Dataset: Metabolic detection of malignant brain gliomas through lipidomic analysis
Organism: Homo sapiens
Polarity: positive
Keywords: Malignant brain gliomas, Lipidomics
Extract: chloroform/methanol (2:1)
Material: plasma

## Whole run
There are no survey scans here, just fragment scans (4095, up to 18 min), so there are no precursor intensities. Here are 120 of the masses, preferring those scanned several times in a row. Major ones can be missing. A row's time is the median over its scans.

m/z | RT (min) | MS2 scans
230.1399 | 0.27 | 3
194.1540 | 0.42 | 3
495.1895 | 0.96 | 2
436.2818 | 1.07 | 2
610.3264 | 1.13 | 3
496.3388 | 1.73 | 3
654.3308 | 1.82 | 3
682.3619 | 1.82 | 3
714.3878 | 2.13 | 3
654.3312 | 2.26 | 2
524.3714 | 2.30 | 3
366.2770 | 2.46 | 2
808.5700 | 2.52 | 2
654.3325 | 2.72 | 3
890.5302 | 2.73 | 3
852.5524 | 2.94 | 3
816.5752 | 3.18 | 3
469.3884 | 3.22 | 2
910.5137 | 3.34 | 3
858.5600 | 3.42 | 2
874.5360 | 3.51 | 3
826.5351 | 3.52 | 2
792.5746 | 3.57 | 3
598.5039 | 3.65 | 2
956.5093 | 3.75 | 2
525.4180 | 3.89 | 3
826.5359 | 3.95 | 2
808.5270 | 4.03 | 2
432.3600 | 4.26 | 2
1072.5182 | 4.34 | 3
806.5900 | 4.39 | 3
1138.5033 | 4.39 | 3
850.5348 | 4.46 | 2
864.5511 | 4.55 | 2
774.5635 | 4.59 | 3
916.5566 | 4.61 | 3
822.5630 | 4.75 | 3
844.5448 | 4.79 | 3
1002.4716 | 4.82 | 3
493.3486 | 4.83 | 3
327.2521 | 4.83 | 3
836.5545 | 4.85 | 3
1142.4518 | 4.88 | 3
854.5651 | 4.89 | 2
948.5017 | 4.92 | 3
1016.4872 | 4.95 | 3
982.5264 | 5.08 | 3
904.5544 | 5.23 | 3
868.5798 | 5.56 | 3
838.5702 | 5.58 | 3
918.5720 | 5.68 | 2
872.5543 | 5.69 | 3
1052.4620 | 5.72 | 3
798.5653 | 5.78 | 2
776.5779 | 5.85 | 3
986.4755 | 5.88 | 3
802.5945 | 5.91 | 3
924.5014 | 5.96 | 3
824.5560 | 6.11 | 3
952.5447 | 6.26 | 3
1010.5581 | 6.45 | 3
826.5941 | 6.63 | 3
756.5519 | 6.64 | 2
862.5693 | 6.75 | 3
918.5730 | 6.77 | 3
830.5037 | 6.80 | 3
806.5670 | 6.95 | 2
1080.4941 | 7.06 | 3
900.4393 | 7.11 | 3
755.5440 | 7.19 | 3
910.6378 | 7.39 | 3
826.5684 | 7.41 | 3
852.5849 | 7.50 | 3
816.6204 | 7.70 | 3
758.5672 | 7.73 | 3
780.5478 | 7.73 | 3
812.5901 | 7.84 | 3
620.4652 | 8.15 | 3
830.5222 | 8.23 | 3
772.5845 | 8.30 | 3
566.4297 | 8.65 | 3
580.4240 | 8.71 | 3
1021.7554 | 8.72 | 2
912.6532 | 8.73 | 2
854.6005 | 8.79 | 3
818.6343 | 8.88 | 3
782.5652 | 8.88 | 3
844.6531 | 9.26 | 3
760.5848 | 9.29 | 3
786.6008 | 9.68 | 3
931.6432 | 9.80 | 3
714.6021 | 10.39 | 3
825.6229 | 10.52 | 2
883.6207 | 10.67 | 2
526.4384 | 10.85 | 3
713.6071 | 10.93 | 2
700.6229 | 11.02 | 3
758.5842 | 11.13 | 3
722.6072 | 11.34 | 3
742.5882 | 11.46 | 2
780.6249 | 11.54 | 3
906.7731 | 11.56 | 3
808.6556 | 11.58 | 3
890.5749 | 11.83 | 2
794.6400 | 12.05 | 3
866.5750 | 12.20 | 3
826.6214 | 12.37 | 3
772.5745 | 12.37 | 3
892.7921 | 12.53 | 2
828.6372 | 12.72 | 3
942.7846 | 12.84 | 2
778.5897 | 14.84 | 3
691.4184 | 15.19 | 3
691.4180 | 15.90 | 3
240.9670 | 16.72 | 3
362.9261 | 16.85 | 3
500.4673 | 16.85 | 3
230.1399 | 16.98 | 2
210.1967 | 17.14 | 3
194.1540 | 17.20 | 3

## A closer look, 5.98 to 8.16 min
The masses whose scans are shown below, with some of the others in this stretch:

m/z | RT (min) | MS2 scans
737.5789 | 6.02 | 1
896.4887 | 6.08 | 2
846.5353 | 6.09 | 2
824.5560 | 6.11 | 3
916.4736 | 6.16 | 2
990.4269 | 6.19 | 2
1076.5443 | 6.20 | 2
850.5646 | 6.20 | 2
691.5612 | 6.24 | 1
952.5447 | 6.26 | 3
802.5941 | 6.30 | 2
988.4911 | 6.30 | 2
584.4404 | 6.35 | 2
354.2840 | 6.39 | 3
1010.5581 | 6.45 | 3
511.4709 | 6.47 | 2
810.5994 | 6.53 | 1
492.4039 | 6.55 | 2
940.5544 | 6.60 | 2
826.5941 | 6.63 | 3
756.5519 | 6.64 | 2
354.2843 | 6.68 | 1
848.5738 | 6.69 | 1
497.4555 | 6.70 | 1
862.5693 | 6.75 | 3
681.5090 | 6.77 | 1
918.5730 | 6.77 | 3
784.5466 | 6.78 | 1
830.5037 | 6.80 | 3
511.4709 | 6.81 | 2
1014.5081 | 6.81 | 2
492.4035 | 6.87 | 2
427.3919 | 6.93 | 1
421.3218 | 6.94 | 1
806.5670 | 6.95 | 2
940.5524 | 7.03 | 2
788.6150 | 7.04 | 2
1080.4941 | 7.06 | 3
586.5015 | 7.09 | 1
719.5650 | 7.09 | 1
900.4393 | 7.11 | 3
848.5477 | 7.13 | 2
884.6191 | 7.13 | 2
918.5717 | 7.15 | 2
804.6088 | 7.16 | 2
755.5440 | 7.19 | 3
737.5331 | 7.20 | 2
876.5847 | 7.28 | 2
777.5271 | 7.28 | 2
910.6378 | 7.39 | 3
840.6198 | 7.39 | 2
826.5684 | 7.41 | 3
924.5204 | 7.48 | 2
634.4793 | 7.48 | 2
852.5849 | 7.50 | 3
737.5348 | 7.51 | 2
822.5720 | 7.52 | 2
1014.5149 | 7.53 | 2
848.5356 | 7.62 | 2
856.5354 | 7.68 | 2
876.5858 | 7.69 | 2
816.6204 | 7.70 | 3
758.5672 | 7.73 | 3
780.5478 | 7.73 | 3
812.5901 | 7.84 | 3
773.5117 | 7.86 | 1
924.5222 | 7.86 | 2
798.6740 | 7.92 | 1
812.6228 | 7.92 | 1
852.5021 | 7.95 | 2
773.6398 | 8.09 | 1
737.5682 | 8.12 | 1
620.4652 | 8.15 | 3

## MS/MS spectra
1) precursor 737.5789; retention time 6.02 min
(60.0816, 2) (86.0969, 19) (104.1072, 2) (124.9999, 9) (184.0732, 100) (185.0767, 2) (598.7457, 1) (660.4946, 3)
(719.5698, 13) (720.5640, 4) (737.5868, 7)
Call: [M+NH4]+ of PC 31:0, C39H78NO8P. (p = 0.93).
Fragment ions:
86.0969: C5H12N+
124.9999: C2H6O4P+
719.5698: C39H80N2O7P+ loss of H2O
737.5868: C39H82N2O8P+ precursor

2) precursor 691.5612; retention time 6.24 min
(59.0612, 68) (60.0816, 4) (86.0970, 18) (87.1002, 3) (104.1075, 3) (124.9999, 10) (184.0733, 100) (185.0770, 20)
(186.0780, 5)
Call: By mass alone: 86.0970 C5H12N+, 59.0612 C2H7N2+.

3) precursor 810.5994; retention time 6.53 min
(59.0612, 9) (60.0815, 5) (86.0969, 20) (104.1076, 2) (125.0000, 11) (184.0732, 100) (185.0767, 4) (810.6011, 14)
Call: Fragments are those of a phosphatidylcholine. Mass fits PC 38:4, C46H84NO8P, as [M+H]+.
Fragment ions:
60.0815: C3H10N+
86.0969: C5H12N+
125.0000: C2H6O4P+
810.6011: C46H85NO8P+ precursor

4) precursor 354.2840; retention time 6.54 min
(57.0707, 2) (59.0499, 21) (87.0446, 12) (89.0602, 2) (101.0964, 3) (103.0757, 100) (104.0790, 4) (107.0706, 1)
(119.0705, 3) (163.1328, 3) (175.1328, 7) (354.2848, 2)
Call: Ion C17H40NO6+, likely [M+NH4]+ of C17H36O6; structure open. (p = 0.95). Class: Organooxygen compounds.
Chance of each structure for C17H36O6 [M+NH4]+:
0.42 CCCCOCCOCCOCOCCOCCOCCCC
0.58 other
Fragment ions:
59.0499: C3H7O+
87.0446: C4H7O2+
103.0757: C5H11O2+
175.1328: C9H19O3+
354.2848: C17H40NO6+ precursor

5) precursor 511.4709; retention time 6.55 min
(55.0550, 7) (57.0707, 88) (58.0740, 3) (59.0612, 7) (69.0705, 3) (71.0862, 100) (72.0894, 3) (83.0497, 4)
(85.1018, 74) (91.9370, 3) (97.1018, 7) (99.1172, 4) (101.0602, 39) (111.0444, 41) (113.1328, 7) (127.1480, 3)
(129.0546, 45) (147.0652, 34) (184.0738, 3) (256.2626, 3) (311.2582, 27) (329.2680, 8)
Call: Composition C32H63O4+; not identified further. (p = 0.99). Class: Fatty Acyls.
Fragment ions:
55.0550: C4H7+
57.0707: C4H9+
71.0862: C5H11+
85.1018: C6H13+
97.1018: C7H13+
101.0602: C5H9O2+
111.0444: C6H7O2+
113.1328: C8H17+
129.0546: C6H9O3+
147.0652: C6H11O4+
311.2582: C19H35O3+
329.2680: C19H37O4+

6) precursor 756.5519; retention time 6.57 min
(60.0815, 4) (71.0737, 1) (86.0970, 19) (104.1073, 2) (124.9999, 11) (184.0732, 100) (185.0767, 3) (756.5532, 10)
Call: Fragments are those of a phosphatidylcholine. Mass fits PC 34:3, C42H78NO8P, as [M+H]+. Only the total of carbons and double bonds is known.
Fragment ions:
86.0970: C5H12N+
124.9999: C2H6O4P+
756.5532: C42H79NO8P+ precursor

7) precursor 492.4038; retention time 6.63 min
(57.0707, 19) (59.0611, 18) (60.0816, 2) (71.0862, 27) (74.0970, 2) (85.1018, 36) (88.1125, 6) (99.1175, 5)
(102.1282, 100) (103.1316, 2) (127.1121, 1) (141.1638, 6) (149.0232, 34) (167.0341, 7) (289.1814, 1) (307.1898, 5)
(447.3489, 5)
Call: Composition C30H54NO4+; not identified further. (p = 0.97). Class: Benzene and substituted derivatives.
Fragment ions:
57.0707: C4H9+
71.0862: C5H11+
85.1018: C6H13+
99.1175: C7H15+
141.1638: C10H21+
149.0232: C8H5O3+
167.0341: C8H7O4+
307.1898: C18H27O4+
447.3489: C28H47O4+ loss of C2H7N

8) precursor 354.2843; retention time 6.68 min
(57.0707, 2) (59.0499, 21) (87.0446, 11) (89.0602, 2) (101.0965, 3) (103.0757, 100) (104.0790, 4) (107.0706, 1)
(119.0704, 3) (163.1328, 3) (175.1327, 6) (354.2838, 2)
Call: Ion C17H40NO6+, likely [M+NH4]+ of C17H36O6; structure open. (p = 0.95). Class: Organooxygen compounds.
Chance of each structure for C17H36O6 [M+NH4]+:
0.42 CCCCOCCOCCOCOCCOCCOCCCC
0.58 other
Fragment ions:
59.0499: C3H7O+
87.0446: C4H7O2+
103.0757: C5H11O2+
175.1327: C9H19O3+
354.2838: C17H40NO6+ precursor

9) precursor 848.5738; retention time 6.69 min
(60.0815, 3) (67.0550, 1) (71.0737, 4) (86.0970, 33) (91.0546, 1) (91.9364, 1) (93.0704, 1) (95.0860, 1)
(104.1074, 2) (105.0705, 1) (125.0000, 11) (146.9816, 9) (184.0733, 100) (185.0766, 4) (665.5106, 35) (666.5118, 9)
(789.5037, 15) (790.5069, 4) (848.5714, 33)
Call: Ion C48H83NO9P+, likely [M+H]+ of C48H82NO9P; structure open. (p = 0.90). Class: Glycerophospholipids.
Fragment ions:
86.0970: C5H12N+
125.0000: C2H6O4P+
789.5037: C45H74O9P+ loss of C3H9N

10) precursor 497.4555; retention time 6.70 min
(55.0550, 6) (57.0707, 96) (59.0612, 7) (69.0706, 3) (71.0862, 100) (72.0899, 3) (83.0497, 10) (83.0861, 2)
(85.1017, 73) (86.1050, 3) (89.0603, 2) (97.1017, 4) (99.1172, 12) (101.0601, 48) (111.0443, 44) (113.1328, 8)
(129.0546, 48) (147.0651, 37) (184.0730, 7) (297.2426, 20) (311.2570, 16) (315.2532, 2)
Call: Composition C31H61O4+; not identified further. (p = 0.99). Class: Fatty Acyls.
Fragment ions:
55.0550: C4H7+
57.0707: C4H9+
71.0862: C5H11+
83.0497: C5H7O+
85.1017: C6H13+
99.1172: C7H15+
101.0601: C5H9O2+
111.0443: C6H7O2+
113.1328: C8H17+
129.0546: C6H9O3+
147.0651: C6H11O4+
297.2426: C18H33O3+
311.2570: C19H35O3+

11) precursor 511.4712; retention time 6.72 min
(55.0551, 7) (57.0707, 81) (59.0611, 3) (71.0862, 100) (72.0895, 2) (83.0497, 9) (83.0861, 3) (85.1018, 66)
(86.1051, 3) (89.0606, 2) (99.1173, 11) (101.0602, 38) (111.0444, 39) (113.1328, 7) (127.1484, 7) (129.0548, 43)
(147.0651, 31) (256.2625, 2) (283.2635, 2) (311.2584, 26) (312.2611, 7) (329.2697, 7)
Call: Composition C32H63O4+; not identified further. (p = 0.99). Class: Fatty Acyls.
Fragment ions:
55.0551: C4H7+
57.0707: C4H9+
71.0862: C5H11+
83.0497: C5H7O+
85.1018: C6H13+
99.1173: C7H15+
101.0602: C5H9O2+
111.0444: C6H7O2+
113.1328: C8H17+
127.1484: C9H19+
129.0548: C6H9O3+
147.0651: C6H11O4+
311.2584: C19H35O3+
329.2697: C19H37O4+

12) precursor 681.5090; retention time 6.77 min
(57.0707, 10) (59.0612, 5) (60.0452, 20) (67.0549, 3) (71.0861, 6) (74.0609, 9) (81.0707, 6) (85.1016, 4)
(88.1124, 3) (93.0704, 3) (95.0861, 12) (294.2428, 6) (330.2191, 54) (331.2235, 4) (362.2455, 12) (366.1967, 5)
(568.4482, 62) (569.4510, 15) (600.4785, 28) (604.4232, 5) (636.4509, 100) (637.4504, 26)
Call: Precursor loses C2H7N to 636.4509. By mass alone: 95.0861 C7H11+, 81.0707 C6H9+, 74.0609 C3H8NO+, 71.0861 C5H11+, 60.0452 C2H6NO+, 57.0707 C4H9+.

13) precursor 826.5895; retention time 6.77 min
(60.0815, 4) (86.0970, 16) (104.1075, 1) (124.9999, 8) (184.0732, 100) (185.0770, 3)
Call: Ion C46H85NO9P+, likely [M+H]+ of C46H84NO9P; structure open. (p = 0.87). Class: Glycerophospholipids.
Fragment ions:
86.0970: C5H12N+
124.9999: C2H6O4P+

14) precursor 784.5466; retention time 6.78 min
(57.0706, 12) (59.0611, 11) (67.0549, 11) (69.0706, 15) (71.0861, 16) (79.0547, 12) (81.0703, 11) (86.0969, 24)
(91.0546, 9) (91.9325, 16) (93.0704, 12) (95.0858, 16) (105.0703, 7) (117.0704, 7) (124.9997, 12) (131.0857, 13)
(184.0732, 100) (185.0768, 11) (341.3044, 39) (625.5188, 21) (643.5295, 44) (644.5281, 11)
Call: Best ion formula, uncertain: C43H79NO9P+. (p = 0.86). Class: Glycerophospholipids.
Fragment ions:
57.0706: C4H9+
67.0549: C5H7+
69.0706: C5H9+
71.0861: C5H11+
79.0547: C6H7+
81.0703: C6H9+
86.0969: C5H12N+
91.0546: C7H7+
93.0704: C7H9+
95.0858: C7H11+
105.0703: C8H9+
117.0704: C9H9+
124.9997: C2H6O4P+
131.0857: C10H11+
341.3044: C21H41O3+
643.5295: C41H71O5+
644.5281: C40H70NO5+

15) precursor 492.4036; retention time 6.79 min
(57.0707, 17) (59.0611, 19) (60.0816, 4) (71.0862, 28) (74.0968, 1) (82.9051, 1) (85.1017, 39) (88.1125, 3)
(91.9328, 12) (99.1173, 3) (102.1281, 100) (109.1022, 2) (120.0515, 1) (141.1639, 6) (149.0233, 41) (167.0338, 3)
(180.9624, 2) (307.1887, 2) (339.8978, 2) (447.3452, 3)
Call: Composition C30H54NO4+; not identified further. (p = 0.97). Class: Benzene and substituted derivatives.
Fragment ions:
57.0707: C4H9+
71.0862: C5H11+
85.1017: C6H13+
141.1639: C10H21+
149.0233: C8H5O3+

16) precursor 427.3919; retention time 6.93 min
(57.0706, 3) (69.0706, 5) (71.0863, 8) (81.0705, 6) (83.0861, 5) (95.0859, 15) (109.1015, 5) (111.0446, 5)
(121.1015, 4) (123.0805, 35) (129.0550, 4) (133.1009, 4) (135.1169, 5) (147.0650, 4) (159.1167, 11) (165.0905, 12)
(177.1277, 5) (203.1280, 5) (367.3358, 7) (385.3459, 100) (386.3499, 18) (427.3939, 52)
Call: Best ion formula, uncertain: C30H51O+. (p = 0.84).
Chance of each structure for C30H50O [M+H]+:
0.12 obtusifoliol, C=C(CCC(C)C1CCC2(C)C3=C(CCC12C)C1(C)CCC(O)C(C)C1CC3)C(C)C
0.08 CC(C)CCC(C(C)C)C(C)C1CCC2C3CC=C4CC(=O)CCC4(C)C3CCC12C
0.04 CC(C)CCCC(C)C1CCC2C3CCC4CC5(CCC5=O)CCC4(C)C3CCC12C
0.76 other
Fragment ions:
69.0706: C5H9+
71.0863: C5H11+
81.0705: C6H9+
83.0861: C6H11+
95.0859: C7H11+
109.1015: C8H13+
123.0805: C8H11O+
135.1169: C10H15+
159.1167: C12H15+
177.1277: C12H17O+
367.3358: C27H43+ loss of C3H8O
385.3459: C27H45O+ loss of C3H6
427.3939: C30H51O+ precursor

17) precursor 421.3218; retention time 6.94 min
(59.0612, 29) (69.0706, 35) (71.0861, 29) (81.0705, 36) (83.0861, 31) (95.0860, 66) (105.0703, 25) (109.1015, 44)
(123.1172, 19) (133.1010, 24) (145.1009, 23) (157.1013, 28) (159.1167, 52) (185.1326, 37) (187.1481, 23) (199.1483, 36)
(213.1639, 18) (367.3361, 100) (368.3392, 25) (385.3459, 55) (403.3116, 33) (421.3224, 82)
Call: Best ion formula, uncertain: C27H46ClO+. (p = 0.69).
Fragment ions:
69.0706: C5H9+
71.0861: C5H11+
81.0705: C6H9+
83.0861: C6H11+
95.0860: C7H11+
105.0703: C8H9+
109.1015: C8H13+
123.1172: C9H15+
133.1010: C10H13+
145.1009: C11H13+
157.1013: C12H13+
159.1167: C12H15+
185.1326: C14H17+
187.1481: C14H19+
199.1483: C15H19+
213.1639: C16H21+
367.3361: C27H43+
385.3459: C27H45O+ loss of HCl
403.3116: C27H44Cl+ loss of H2O
421.3224: C27H46ClO+ precursor

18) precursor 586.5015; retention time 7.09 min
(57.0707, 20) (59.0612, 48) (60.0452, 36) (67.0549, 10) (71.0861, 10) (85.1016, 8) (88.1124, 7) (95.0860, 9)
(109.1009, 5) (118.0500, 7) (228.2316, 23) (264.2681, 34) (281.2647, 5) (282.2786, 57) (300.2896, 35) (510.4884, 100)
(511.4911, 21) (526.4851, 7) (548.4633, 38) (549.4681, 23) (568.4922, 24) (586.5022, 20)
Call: Ion C34H68NO6+, likely [M+H]+ of C34H67NO6; structure open. (p = 0.97).
Fragment ions:
57.0707: C4H9+
60.0452: C2H6NO+
67.0549: C5H7+
71.0861: C5H11+
85.1016: C6H13+
88.1124: C5H14N+
95.0860: C7H11+
109.1009: C8H13+
118.0500: C4H8NO3+
228.2316: C14H30NO+
264.2681: C18H34N+
282.2786: C18H36NO+
300.2896: C18H38NO2+
510.4884: C32H64NO3+ loss of C2H4O3
526.4851: C32H64NO4+ loss of C2H4O2
568.4922: C34H66NO5+ loss of H2O
586.5022: C34H68NO6+ precursor

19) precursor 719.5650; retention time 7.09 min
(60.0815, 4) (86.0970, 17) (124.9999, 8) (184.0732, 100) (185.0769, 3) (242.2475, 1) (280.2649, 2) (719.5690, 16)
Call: Ion C39H80N2O7P+, likely [M+H]+ of C39H79N2O7P; structure open. (p = 0.87).
Fragment ions:
86.0970: C5H12N+
124.9999: C2H6O4P+
719.5690: C39H80N2O7P+ precursor

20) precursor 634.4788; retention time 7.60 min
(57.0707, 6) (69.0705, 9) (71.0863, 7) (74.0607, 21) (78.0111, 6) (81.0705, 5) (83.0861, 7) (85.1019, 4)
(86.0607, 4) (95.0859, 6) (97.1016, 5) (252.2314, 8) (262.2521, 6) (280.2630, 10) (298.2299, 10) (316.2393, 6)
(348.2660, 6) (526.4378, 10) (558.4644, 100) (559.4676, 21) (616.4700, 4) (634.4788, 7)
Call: Formula candidates: C36H64N3O6+ 0.54. The first would be C36H63N3O6 as [M+H]+. Assuming C36H64N3O6+: fragment formulas: 616.4700 C36H62N3O5+, 558.4644 C34H60N3O3+, 526.4378 C33H56N3O2+, 348.2660 C20H34N3O2+, 316.2393 C19H30N3O+, 280.2630 C18H34NO+, 262.2521 C18H32N+, 252.2314 C16H30NO+, 97.1016 C7H13+, 95.0859 C7H11+, 86.0607 C4H8NO+, 85.1019 C6H13+, 83.0861 C6H11+, 81.0705 C6H9+, 74.0607 C3H8NO+, 71.0863 C5H11+, 69.0705 C5H9+, 57.0707 C4H9+.

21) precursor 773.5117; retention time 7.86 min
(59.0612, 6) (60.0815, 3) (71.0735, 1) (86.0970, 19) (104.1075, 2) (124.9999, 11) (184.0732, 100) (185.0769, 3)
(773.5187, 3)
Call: By mass alone: 86.0970 C5H12N+, 59.0612 C2H7N2+.

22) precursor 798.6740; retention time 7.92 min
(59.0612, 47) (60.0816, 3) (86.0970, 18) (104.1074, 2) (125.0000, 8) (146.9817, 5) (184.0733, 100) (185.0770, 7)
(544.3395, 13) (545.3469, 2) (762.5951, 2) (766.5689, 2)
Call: By mass alone: 86.0970 C5H12N+, 59.0612 C2H7N2+.

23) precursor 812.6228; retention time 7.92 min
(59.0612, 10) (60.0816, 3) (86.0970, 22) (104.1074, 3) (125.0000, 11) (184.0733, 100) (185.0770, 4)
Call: By mass alone: 86.0970 C5H12N+, 59.0612 C2H7N2+.

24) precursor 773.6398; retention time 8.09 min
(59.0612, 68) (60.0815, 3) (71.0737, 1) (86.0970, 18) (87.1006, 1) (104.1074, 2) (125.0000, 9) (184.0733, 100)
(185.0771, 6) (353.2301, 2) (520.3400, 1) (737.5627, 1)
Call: By mass alone: 86.0970 C5H12N+, 59.0612 C2H7N2+.

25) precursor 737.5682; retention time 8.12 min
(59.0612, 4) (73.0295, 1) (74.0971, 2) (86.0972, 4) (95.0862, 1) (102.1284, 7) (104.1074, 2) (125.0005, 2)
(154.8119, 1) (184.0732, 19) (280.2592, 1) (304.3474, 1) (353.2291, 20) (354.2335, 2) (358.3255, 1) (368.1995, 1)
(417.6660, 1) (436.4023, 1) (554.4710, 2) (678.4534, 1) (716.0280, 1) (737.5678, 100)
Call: By mass alone: 104.1074 C5H14NO+, 102.1284 C6H16N+, 95.0862 C7H11+, 86.0972 C5H12N+, 74.0971 C4H12N+, 73.0295 C3H5O2+, 59.0612 C2H7N2+.

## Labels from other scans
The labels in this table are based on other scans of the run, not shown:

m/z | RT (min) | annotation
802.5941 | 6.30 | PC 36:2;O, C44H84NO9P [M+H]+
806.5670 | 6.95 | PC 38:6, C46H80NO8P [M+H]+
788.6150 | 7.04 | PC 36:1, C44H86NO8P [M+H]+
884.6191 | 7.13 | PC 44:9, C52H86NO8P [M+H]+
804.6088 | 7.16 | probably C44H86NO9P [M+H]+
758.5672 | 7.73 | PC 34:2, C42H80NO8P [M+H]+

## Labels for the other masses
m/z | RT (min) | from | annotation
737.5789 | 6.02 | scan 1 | PC 31:0, C39H78NO8P [M+NH4]+
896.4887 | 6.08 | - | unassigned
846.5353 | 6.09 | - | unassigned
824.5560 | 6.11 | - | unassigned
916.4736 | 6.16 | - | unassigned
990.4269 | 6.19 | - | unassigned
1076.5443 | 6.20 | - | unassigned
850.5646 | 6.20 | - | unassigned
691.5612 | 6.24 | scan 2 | unassigned
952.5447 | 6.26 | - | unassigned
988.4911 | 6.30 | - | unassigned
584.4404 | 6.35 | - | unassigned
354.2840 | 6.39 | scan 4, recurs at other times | probably C17H36O6 [M+NH4]+ (perhaps background, or a peak's tail)
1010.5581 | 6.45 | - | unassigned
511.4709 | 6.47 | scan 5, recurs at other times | C32H63O4+ (perhaps background, or a peak's tail)
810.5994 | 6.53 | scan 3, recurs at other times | PC 38:4, C46H84NO8P [M+H]+ (perhaps background, or a peak's tail)
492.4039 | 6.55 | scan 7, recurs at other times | C30H54NO4+ (perhaps background, or a peak's tail)
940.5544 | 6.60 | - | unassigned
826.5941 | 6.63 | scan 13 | probably C46H84NO9P [M+H]+
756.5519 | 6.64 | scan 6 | PC 34:3, C42H78NO8P [M+H]+
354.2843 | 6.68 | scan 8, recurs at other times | probably C17H36O6 [M+NH4]+ (perhaps background, or a peak's tail)
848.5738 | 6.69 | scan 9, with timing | probably C48H82NO9P [M+H]+, though it may just be [M+Na]+ of the molecule that gives 826.5941 (C46H84NO9P)
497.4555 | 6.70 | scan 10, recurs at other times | C31H61O4+ (perhaps background, or a peak's tail)
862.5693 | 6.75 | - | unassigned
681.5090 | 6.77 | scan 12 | unassigned
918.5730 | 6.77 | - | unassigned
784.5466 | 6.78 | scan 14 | tentatively C43H79NO9P+
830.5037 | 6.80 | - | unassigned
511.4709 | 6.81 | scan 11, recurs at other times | C32H63O4+ (perhaps background, or a peak's tail)
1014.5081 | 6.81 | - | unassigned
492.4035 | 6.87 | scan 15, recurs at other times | C30H54NO4+ (perhaps background, or a peak's tail)
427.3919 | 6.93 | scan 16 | tentatively C30H51O+
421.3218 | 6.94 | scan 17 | tentatively C27H46ClO+
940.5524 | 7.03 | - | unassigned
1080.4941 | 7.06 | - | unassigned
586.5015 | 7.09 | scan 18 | probably C34H67NO6 [M+H]+
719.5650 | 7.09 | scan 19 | probably C39H79N2O7P [M+H]+
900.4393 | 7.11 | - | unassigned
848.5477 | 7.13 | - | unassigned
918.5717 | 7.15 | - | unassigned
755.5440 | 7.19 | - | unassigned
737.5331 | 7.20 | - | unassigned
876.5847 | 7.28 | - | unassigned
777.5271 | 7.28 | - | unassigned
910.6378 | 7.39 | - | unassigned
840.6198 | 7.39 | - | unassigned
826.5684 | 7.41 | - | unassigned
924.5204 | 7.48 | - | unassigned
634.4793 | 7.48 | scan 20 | unassigned
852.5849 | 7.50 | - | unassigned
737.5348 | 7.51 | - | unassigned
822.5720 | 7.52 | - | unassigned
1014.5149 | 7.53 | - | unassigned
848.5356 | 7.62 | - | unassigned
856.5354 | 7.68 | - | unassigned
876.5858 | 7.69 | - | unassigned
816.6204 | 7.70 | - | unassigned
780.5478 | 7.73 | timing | probably [M+Na]+ of the molecule that gives 758.5672 (PC 34:2)
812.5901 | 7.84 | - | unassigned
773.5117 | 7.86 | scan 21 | unassigned
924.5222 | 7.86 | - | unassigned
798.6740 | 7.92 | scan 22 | unassigned
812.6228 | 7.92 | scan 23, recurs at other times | unassigned (perhaps background, or a peak's tail)
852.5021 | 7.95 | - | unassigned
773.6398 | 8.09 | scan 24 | unassigned
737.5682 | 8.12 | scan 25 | unassigned
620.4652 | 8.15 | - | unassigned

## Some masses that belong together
- At 7.73 min, 2 masses probably come from one molecule, PC 34:2 (C42H80NO8P): 758.5672 [M+H]+ and 780.5478 [M+Na]+.